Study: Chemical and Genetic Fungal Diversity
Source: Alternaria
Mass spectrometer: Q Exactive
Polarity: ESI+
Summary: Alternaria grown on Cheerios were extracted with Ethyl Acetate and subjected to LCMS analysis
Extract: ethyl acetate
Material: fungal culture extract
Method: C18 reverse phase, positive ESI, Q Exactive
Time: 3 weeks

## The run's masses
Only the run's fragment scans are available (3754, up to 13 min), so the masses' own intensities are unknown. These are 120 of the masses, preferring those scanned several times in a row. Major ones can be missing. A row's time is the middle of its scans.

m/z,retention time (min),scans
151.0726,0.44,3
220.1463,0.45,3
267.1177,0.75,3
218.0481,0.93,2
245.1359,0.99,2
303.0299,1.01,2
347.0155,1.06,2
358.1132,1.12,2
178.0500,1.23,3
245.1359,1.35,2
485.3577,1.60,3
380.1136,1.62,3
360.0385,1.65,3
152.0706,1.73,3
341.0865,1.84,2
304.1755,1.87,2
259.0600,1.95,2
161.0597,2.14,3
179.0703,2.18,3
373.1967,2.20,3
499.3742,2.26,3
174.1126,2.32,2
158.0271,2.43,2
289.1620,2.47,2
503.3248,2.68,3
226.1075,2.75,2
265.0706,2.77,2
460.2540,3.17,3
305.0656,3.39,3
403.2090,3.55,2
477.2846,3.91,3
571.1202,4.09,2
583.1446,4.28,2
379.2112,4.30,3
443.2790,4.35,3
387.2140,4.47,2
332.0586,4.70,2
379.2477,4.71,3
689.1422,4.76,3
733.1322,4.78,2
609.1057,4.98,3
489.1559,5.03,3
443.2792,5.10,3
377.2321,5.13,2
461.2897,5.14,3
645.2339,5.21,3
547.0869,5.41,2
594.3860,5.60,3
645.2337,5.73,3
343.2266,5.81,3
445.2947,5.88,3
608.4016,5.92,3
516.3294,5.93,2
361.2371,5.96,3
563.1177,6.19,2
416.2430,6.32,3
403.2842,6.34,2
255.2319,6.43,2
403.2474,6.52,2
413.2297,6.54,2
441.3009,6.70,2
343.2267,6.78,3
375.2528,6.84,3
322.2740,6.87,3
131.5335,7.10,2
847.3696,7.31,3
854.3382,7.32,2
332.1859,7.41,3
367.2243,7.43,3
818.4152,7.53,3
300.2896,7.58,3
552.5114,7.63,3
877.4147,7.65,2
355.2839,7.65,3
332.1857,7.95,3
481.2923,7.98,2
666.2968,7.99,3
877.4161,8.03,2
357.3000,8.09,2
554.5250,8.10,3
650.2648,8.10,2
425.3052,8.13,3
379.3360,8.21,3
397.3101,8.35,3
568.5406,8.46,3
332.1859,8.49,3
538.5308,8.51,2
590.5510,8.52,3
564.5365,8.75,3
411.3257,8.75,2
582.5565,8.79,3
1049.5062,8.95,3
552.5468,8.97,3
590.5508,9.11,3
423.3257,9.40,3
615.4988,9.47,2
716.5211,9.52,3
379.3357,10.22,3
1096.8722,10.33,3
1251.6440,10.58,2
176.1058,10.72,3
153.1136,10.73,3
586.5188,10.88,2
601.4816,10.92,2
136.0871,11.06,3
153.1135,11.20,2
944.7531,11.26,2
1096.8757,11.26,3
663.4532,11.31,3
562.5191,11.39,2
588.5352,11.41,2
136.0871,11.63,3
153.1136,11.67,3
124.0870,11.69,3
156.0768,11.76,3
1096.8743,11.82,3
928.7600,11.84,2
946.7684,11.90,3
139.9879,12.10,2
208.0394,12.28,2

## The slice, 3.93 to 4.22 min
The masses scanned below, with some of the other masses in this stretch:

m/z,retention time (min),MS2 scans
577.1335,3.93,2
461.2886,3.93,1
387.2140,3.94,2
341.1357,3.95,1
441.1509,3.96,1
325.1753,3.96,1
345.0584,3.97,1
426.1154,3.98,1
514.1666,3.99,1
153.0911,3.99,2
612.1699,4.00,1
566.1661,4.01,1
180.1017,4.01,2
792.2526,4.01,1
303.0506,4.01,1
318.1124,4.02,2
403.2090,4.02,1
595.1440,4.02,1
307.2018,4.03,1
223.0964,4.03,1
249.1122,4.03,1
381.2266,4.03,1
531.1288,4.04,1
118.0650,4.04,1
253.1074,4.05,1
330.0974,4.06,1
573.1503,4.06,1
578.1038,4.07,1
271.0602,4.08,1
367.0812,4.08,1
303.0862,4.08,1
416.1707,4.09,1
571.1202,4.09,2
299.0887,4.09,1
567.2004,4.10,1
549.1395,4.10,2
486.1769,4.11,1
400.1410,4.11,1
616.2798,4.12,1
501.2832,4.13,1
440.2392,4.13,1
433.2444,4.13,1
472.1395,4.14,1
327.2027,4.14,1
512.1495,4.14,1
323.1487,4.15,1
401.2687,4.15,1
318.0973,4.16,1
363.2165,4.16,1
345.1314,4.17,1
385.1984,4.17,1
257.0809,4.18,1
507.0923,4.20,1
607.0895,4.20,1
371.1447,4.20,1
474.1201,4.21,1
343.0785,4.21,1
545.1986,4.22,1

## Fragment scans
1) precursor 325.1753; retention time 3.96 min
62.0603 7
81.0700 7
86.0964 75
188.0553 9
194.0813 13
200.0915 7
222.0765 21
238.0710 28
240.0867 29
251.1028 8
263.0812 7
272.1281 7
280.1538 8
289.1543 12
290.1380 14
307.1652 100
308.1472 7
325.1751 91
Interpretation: C16H25N2O5+; most likely C16H24N2O5 as [M+H]+. No structure assigned. Confidence 0.73.
Annotated peaks: 62.0603 C2H8NO+; 81.0700 C6H9+; 86.0964 C5H12N+; 188.0553 C7H10NO5+; 194.0813 C10H12NO3+; 200.0915 C9H14NO4+; 222.0765 C11H12NO4+; 238.0710 C11H12NO5+; 240.0867 C11H14NO5+; 251.1028 C12H15N2O4+; 272.1281 C16H18NO3+; 280.1538 C15H22NO4+; 289.1543 C16H21N2O3+; 290.1380 C16H20NO4+; 307.1652 C16H23N2O4+; 325.1751 C16H25N2O5+ (precursor)

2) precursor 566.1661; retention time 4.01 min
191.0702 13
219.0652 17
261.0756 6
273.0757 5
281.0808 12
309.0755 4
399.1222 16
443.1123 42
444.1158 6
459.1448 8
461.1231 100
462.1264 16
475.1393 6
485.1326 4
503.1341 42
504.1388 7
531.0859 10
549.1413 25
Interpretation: Tentative composition C29H28NO11+. This ion alone may not settle the call. Confidence 0.89.
Annotated peaks: 191.0702 C11H11O3+; 219.0652 C12H11O4+; 261.0756 C14H13O5+; 273.0757 C15H13O5+; 281.0808 C17H13O4+; 309.0755 C18H13O5+; 399.1222 C25H19O5+; 443.1123 C26H19O7+; 459.1448 C27H23O7+; 461.1231 C26H21O8+; 475.1393 C27H23O8+; 503.1341 C28H23O9+

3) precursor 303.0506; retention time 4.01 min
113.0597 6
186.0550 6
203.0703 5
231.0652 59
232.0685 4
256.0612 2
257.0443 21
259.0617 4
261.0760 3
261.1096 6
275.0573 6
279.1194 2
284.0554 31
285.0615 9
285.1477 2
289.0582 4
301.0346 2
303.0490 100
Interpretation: The ion is C15H11O7+. Confidence 1.00.
Annotated peaks: 203.0703 C12H11O3+; 231.0652 C13H11O4+; 257.0443 C14H9O5+; 303.0490 C15H11O7+ (precursor)

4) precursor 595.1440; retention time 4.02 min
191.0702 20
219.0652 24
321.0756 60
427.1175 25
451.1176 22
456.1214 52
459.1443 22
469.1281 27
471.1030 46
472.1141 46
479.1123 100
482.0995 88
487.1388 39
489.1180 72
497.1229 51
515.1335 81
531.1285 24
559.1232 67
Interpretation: C30H27O13+; most likely C30H26O13 as [M+H]+. No structure assigned. Confidence 0.98.
Annotated peaks: 191.0702 C11H11O3+; 219.0652 C12H11O4+; 321.0756 C19H13O5+; 427.1175 C26H19O6+; 451.1176 C28H19O6+; 456.1214 C27H20O7+•; 459.1443 C27H23O7+; 469.1281 C28H21O7+; 472.1141 C27H20O8+•; 479.1123 C29H19O7+; 482.0995 C28H18O8+•; 487.1388 C28H23O8+; 489.1180 C27H21O9+; 497.1229 C29H21O8+; 515.1335 C29H23O9+; 531.1285 C29H23O10+; 559.1232 C30H23O11+

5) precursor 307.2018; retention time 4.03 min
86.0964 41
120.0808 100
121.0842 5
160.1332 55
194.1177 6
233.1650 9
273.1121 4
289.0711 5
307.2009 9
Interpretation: C17H27N2O3+; most likely C17H26N2O3 as [M+H]+. No structure assigned. Confidence 0.97. Likely class: Carboxylic acids and derivatives.
Candidates for C17H26N2O3 [M+H]+, with the chance of each: CCOC(=O)C(CC(C)C)NC(=O)C(N)Cc1ccccc1 (in silico) (0.20); none of these (0.80)
Annotated peaks: 86.0964 C5H12N+; 120.0808 C8H10N+; 160.1332 C8H18NO2+; 194.1177 C11H16NO2+; 233.1650 C14H21N2O+; 307.2009 C17H27N2O3+ (precursor)

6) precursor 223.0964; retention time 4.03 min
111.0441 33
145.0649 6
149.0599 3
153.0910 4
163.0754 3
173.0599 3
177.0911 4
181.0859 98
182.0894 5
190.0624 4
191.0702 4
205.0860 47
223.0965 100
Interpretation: C12H15O4+; most likely C12H14O4 as [M+H]+. No structure assigned. Confidence 0.85.
Candidates for C12H14O4 [M+H]+, with the chance of each: Phomapyrone D, COc1cc(C(C)=CC(C)=O)oc(=O)c1C (0.12); COc1cc(=O)oc(C(C)=CC(C)=O)c1C (in silico) (0.04); Chenopodolan F, COC1=C(C)OC2OC(C)=CC(C(C)=O)=C12 (0.03); COc1cc(C=C(C)C(C)=O)oc(=O)c1C (in silico) (0.03); none of these (0.78)
Annotated peaks: 111.0441 C6H7O2+; 145.0649 C10H9O+; 153.0910 C9H13O2+; 177.0911 C11H13O2+; 181.0859 C10H13O3+; 205.0860 C12H13O3+; 223.0965 C12H15O4+ (precursor)

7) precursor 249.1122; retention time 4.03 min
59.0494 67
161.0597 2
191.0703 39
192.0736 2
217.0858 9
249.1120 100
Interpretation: C14H17O4+; most likely C14H16O4 as [M+H]+. No structure assigned. Confidence 0.72.
Annotated peaks: 59.0494 C3H7O+; 191.0703 C11H11O3+; 217.0858 C13H13O3+; 249.1120 C14H17O4+ (precursor)

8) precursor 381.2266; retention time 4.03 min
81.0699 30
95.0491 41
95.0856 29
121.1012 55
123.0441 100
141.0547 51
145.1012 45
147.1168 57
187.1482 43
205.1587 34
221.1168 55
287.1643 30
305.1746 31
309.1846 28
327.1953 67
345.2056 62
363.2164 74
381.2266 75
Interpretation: The ion is C21H33O6+. Confidence 0.99. Likely class: Prenol lipids.
Annotated peaks: 81.0699 C6H9+; 95.0491 C6H7O+; 95.0856 C7H11+; 121.1012 C9H13+; 123.0441 C7H7O2+; 141.0547 C7H9O3+; 145.1012 C11H13+; 147.1168 C11H15+; 187.1482 C14H19+; 205.1587 C14H21O+; 221.1168 C13H17O3+; 287.1643 C18H23O3+; 305.1746 C18H25O4+; 309.1846 C21H25O2+; 327.1953 C21H27O3+; 345.2056 C21H29O4+; 363.2164 C21H31O5+; 381.2266 C21H33O6+ (precursor)

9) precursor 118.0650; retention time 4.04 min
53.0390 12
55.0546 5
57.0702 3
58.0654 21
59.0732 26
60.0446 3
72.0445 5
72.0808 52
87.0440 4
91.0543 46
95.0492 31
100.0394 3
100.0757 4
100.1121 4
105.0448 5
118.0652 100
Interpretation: Tentative composition C8H8N+.

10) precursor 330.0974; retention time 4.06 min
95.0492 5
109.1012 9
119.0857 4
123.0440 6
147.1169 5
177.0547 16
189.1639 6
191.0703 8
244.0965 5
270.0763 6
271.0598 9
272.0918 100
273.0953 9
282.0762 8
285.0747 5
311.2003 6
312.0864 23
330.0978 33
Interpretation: Tentative composition C17H16NO6+. Confidence 0.78.
Annotated peaks: 95.0492 C6H7O+; 119.0857 C9H11+; 123.0440 C7H7O2+; 177.0547 C10H9O3+; 191.0703 C11H11O3+; 244.0965 C14H14NO3+; 270.0763 C15H12NO4+; 271.0598 C15H11O5+; 272.0918 C15H14NO4+; 282.0762 C16H12NO4+; 312.0864 C17H14NO5+; 330.0978 C17H16NO6+ (precursor)

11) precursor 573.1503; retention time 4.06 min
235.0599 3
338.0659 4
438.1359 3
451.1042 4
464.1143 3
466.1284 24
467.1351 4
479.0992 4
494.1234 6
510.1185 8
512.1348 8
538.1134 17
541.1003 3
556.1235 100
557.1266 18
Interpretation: C30H25N2O10+; most likely C30H21NO10 as [M+NH4]+. No structure assigned. Confidence 0.96.
Annotated peaks: 466.1284 C28H20NO6+; 494.1234 C29H20NO7+; 510.1185 C29H20NO8+; 512.1348 C29H22NO8+; 538.1134 C30H20NO9+; 556.1235 C30H22NO10+

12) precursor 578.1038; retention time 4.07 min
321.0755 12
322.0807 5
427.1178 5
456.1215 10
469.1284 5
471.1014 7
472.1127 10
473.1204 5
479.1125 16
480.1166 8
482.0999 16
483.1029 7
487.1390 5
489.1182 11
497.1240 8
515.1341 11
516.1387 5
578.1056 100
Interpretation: Elutes with scan 11, and the two masses fit one molecule, C30H21NO10, as [M+NH4]+ there and [M+Na]+ here. That would make the ion C30H21NNaO10+.
Annotated peaks: 321.0755 C19H13O5+; 427.1178 C26H19O6+; 456.1215 C28H19NNaO4+; 469.1284 C28H21O7+; 479.1125 C29H19O7+; 480.1166 C27H21NaO7+•; 482.0999 C29H17NNaO5+; 497.1240 C29H21O8+; 578.1056 C30H21NNaO10+ (precursor)

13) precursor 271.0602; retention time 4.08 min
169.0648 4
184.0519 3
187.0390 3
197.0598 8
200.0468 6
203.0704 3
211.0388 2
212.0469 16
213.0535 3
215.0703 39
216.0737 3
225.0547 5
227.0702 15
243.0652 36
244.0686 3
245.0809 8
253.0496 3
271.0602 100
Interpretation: The ion is C15H11O5+. Confidence 1.00.
Annotated peaks: 169.0648 C12H9O+; 187.0390 C11H7O3+; 197.0598 C13H9O2+; 200.0468 C12H8O3+•; 211.0388 C13H7O3+; 212.0469 C13H8O3+•; 215.0703 C13H11O3+; 225.0547 C14H9O3+; 227.0702 C14H11O3+; 243.0652 C14H11O4+; 253.0496 C15H9O4+; 271.0602 C15H11O5+ (precursor)

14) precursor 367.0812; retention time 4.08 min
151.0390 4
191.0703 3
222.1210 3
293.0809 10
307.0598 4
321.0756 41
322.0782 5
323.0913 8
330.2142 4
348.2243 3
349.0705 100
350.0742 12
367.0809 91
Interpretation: Level 3: related to the [M+H]+ ion of Tetracenomycin B3, COc1cc(O)c2c(c1)C(=O)c1cc3cc(O)c(C(=O)O)c(C)c3c(O)c1C2=O, with -CO (-27.9949 Da). Likely C20H14O7, observed as [M+H]+. The link is tentative.
Annotated peaks: 151.0390 C8H7O3+; 293.0809 C18H13O4+; 321.0756 C19H13O5+; 349.0705 C20H13O6+; 367.0809 C20H15O7+ (precursor)

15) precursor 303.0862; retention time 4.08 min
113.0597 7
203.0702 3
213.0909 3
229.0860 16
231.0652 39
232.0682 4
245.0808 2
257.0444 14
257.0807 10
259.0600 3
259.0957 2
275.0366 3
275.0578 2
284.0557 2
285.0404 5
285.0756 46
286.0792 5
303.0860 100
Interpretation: C16H15O6+; most likely C16H14O6 as [M+H]+. No structure assigned. Confidence 0.97.
Annotated peaks: 113.0597 C6H9O2+; 203.0702 C12H11O3+; 213.0909 C14H13O2+; 229.0860 C14H13O3+; 231.0652 C13H11O4+; 245.0808 C14H13O4+; 257.0444 C14H9O5+; 257.0807 C15H13O4+; 259.0600 C14H11O5+; 259.0957 C15H15O4+; 285.0756 C16H13O5+; 303.0860 C16H15O6+ (precursor)

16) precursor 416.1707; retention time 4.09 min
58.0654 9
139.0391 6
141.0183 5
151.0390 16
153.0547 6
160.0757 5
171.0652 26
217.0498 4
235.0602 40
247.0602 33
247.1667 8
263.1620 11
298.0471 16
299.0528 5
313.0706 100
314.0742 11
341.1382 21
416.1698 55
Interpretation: Tentative composition C22H26NO7+. A better scan would help confirm this. Confidence 0.76.
Annotated peaks: 58.0654 C3H8N+; 139.0391 C7H7O3+; 141.0183 C6H5O4+; 151.0390 C8H7O3+; 153.0547 C8H9O3+; 160.0757 C10H10NO+; 171.0652 C8H11O4+; 217.0498 C12H9O4+; 235.0602 C12H11O5+; 247.0602 C13H11O5+; 298.0471 C16H10O6+•; 313.0706 C17H13O6+; 341.1382 C20H21O5+; 416.1698 C22H26NO7+ (precursor)

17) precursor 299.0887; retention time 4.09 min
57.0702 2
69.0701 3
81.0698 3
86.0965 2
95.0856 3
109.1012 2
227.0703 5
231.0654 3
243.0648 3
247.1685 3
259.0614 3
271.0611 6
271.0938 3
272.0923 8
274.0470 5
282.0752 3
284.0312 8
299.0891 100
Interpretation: Losses from the precursor: CO to 271.0938. Low-mass fragments fit 109.1012 C8H13+, 95.0856 C7H11+, 86.0965 C5H12N+, 81.0698 C6H9+, 69.0701 C5H9+, 57.0702 C4H9+.

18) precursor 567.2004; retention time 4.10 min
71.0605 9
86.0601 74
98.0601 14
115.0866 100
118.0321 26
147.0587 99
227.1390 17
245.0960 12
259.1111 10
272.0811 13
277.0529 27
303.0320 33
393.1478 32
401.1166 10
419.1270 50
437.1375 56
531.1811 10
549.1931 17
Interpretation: Tentative composition C26H35N2O10S+. Confidence 0.77.
Annotated peaks: 71.0605 C3H7N2+; 86.0601 C4H8NO+; 98.0601 C5H8NO+; 115.0866 C5H11N2O+; 118.0321 C4H8NOS+; 147.0587 C5H11N2OS+; 227.1390 C11H19N2O3+; 277.0529 C14H13O4S+; 303.0320 C15H11O5S+; 393.1478 C19H25N2O5S+; 401.1166 C20H21N2O5S+; 419.1270 C20H23N2O6S+; 437.1375 C20H25N2O7S+; 531.1811 C26H31N2O8S+

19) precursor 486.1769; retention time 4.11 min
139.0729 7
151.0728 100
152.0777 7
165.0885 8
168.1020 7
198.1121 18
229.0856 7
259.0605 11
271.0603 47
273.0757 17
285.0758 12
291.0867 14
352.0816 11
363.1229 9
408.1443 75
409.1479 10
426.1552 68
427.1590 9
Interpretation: Losses from the precursor: C2H4O2 to 426.1552. Low-mass fragments fit 168.1020 C9H14NO2+.

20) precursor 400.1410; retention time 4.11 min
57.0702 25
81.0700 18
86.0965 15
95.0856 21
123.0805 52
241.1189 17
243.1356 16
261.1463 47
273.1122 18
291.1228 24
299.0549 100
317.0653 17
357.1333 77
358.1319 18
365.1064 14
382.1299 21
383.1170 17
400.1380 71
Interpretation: Losses from the precursor: H2O to 382.1299. Tentative formulas, best first: C19H22ClF3N3O+ 0.88. The first would be C19H21ClF3N3O as [M+H]+. Assuming C19H22ClF3N3O+: fragments: 382.1299 C19H20ClF3N3+, 357.1333 C18H21ClF3N2+, 299.0549 C14H11ClF3N2+, 261.1463 C14H20F3O+, 243.1356 C14H18F3+, 241.1189 C14H16F3+, 123.0805 C8H11O+, 95.0856 C7H11+, 86.0965 C5H12N+, 81.0700 C6H9+, 57.0702 C4H9+.

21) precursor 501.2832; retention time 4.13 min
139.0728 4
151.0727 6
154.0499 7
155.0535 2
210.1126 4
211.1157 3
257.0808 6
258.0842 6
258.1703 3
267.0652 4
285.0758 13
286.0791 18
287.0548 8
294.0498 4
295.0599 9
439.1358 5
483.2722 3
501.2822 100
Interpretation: Tentative composition C27H42NaO7+. A better scan would help confirm this.

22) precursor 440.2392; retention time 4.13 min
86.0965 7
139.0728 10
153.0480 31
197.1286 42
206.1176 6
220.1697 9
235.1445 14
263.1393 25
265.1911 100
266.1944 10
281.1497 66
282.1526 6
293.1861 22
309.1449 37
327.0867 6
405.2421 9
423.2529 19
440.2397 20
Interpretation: Tentative formulas, best first: C21H34N3O7+ 0.56. The first would be C21H33N3O7 as [M+H]+. Assuming C21H34N3O7+: assigned ions: 309.1449 C15H21N2O5+, 293.1861 C16H25N2O3+, 281.1497 C14H21N2O4+, 265.1911 C15H25N2O2+, 263.1393 C14H19N2O3+, 235.1445 C13H19N2O2+, 220.1697 C14H22NO+, 206.1176 C12H16NO2+, 197.1286 C10H17N2O2+, 86.0965 C5H12N+.

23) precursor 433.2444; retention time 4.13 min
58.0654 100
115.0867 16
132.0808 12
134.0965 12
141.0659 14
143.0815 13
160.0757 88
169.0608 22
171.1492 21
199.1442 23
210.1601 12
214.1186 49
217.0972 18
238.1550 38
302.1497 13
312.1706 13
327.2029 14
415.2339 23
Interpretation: [M+H]+ of C22H32N4O5; a weak lead is CC(C)CC1NC(=O)C(C)N(C)C(=O)CNC(=O)C(C(O)c2ccccc2)N(C)C1=O or something close to it. Confidence 0.66. Likely class: Carboxylic acids and derivatives.
Annotated peaks: 58.0654 C3H8N+; 115.0867 C5H11N2O+; 132.0808 C9H10N+; 134.0965 C9H12N+; 141.0659 C6H9N2O2+; 143.0815 C6H11N2O2+; 160.0757 C10H10NO+; 169.0608 C7H9N2O3+; 171.1492 C9H19N2O+; 199.1442 C10H19N2O2+; 210.1601 C11H20N3O+; 214.1186 C9H16N3O3+; 217.0972 C12H13N2O2+; 238.1550 C12H20N3O2+; 302.1497 C16H20N3O3+; 312.1706 C18H22N3O2+; 327.2029 C15H27N4O4+; 415.2339 C22H31N4O4+

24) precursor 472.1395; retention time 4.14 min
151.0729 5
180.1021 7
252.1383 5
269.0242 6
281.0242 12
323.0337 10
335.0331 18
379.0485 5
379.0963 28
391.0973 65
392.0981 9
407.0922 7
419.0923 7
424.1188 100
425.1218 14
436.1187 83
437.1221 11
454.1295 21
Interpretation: Losses from the precursor: H2O to 454.1295, 2 H2O to 436.1187.

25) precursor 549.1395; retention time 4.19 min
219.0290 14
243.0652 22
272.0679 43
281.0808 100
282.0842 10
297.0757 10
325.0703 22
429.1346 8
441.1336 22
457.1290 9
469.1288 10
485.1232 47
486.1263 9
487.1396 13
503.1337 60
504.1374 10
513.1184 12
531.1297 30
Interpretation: C29H25O11+; most likely C29H24O11 as [M+H]+. No structure assigned. Confidence 0.99.
Annotated peaks: 219.0290 C11H7O5+; 243.0652 C14H11O4+; 272.0679 C15H12O5+•; 281.0808 C17H13O4+; 297.0757 C17H13O5+; 325.0703 C18H13O6+; 429.1346 C26H21O6+; 441.1336 C27H21O6+; 457.1290 C27H21O7+; 469.1288 C28H21O7+; 485.1232 C28H21O8+; 487.1396 C28H23O8+; 503.1337 C28H23O9+; 513.1184 C29H21O9+; 531.1297 C29H23O10+

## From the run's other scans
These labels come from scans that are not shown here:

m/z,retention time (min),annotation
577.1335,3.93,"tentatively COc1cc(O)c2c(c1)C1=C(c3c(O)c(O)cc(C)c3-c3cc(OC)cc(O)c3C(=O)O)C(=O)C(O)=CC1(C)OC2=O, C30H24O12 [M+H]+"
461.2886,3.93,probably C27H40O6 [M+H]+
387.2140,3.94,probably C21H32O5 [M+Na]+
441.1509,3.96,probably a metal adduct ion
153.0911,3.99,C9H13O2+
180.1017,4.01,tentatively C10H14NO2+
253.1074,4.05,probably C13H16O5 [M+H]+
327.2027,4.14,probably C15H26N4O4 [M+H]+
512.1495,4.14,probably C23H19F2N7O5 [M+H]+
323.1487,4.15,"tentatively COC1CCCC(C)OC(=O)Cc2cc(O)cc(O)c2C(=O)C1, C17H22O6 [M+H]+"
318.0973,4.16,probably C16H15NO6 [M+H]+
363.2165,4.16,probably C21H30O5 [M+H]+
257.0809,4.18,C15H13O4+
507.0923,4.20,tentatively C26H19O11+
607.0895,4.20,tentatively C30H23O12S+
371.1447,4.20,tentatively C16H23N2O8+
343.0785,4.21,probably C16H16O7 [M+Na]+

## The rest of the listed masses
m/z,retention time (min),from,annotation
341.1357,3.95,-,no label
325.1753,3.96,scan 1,probably C16H24N2O5 [M+H]+
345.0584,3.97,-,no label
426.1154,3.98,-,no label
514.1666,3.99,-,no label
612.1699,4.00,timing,probably [M+NH4]+ of the molecule that gives 595.1440 (C30H26O13)
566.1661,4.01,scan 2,tentatively C29H28NO11+
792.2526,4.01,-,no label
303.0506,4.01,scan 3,C15H11O7+
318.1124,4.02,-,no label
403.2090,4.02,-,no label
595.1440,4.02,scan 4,probably C30H26O13 [M+H]+
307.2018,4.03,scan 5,probably C17H26N2O3 [M+H]+
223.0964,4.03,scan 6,probably C12H14O4 [M+H]+
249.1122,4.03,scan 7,probably C14H16O4 [M+H]+
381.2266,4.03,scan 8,C21H33O6+
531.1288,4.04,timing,probably [M+H-H2O]+ of the molecule that gives 549.1395 (C29H24O11)
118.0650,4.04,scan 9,tentatively C8H8N+
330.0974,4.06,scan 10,tentatively C17H16NO6+
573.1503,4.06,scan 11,probably C30H21NO10 [M+NH4]+
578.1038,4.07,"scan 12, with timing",probably [M+Na]+ of the molecule that gives 573.1503 (C30H21NO10)
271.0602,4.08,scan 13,C15H11O5+
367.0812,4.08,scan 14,probably C20H14O7 [M+H]+
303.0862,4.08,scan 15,probably C16H14O6 [M+H]+
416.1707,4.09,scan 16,tentatively C22H26NO7+
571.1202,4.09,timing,probably [M+Na]+ of the molecule that gives 549.1395 (C29H24O11)
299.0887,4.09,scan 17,no label
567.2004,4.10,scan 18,tentatively C26H35N2O10S+
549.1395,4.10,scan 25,probably C29H24O11 [M+H]+
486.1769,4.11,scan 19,no label
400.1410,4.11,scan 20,no label
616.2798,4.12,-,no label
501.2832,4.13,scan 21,tentatively C27H42NaO7+
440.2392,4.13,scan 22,no label
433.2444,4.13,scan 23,"tentatively CC(C)CC1NC(=O)C(C)N(C)C(=O)CNC(=O)C(C(O)c2ccccc2)N(C)C1=O or an isomer, C22H32N4O5 [M+H]+"
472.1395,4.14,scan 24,no label
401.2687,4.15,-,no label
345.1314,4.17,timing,probably [M+Na]+ of the molecule that gives 323.1487 (tentatively COC1CCCC(C)OC(=O)Cc2cc(O)cc(O)c2C(=O)C1)
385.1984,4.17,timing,probably [M+Na]+ of the molecule that gives 363.2165 (C21H30O5)
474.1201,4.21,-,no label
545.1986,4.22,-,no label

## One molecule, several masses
- At 4.02 min, 2 masses probably come from one molecule, C30H26O13: 595.1440 [M+H]+ and 612.1699 [M+NH4]+.
- At 4.06 min, 2 masses probably come from one molecule, C30H21NO10: 573.1503 [M+NH4]+ and 578.1038 [M+Na]+.
- At 4.10 min, 3 masses probably come from one molecule, C29H24O11: 549.1395 [M+H]+, 571.1202 [M+Na]+ and 531.1288 [M+H-H2O]+.
- At 4.15 min, 2 masses probably come from one molecule, tentatively COC1CCCC(C)OC(=O)Cc2cc(O)cc(O)c2C(=O)C1 (C17H22O6): 323.1487 [M+H]+ and 345.1314 [M+Na]+.
- At 4.16 min, 2 masses probably come from one molecule, C21H30O5: 363.2165 [M+H]+ and 385.1984 [M+Na]+.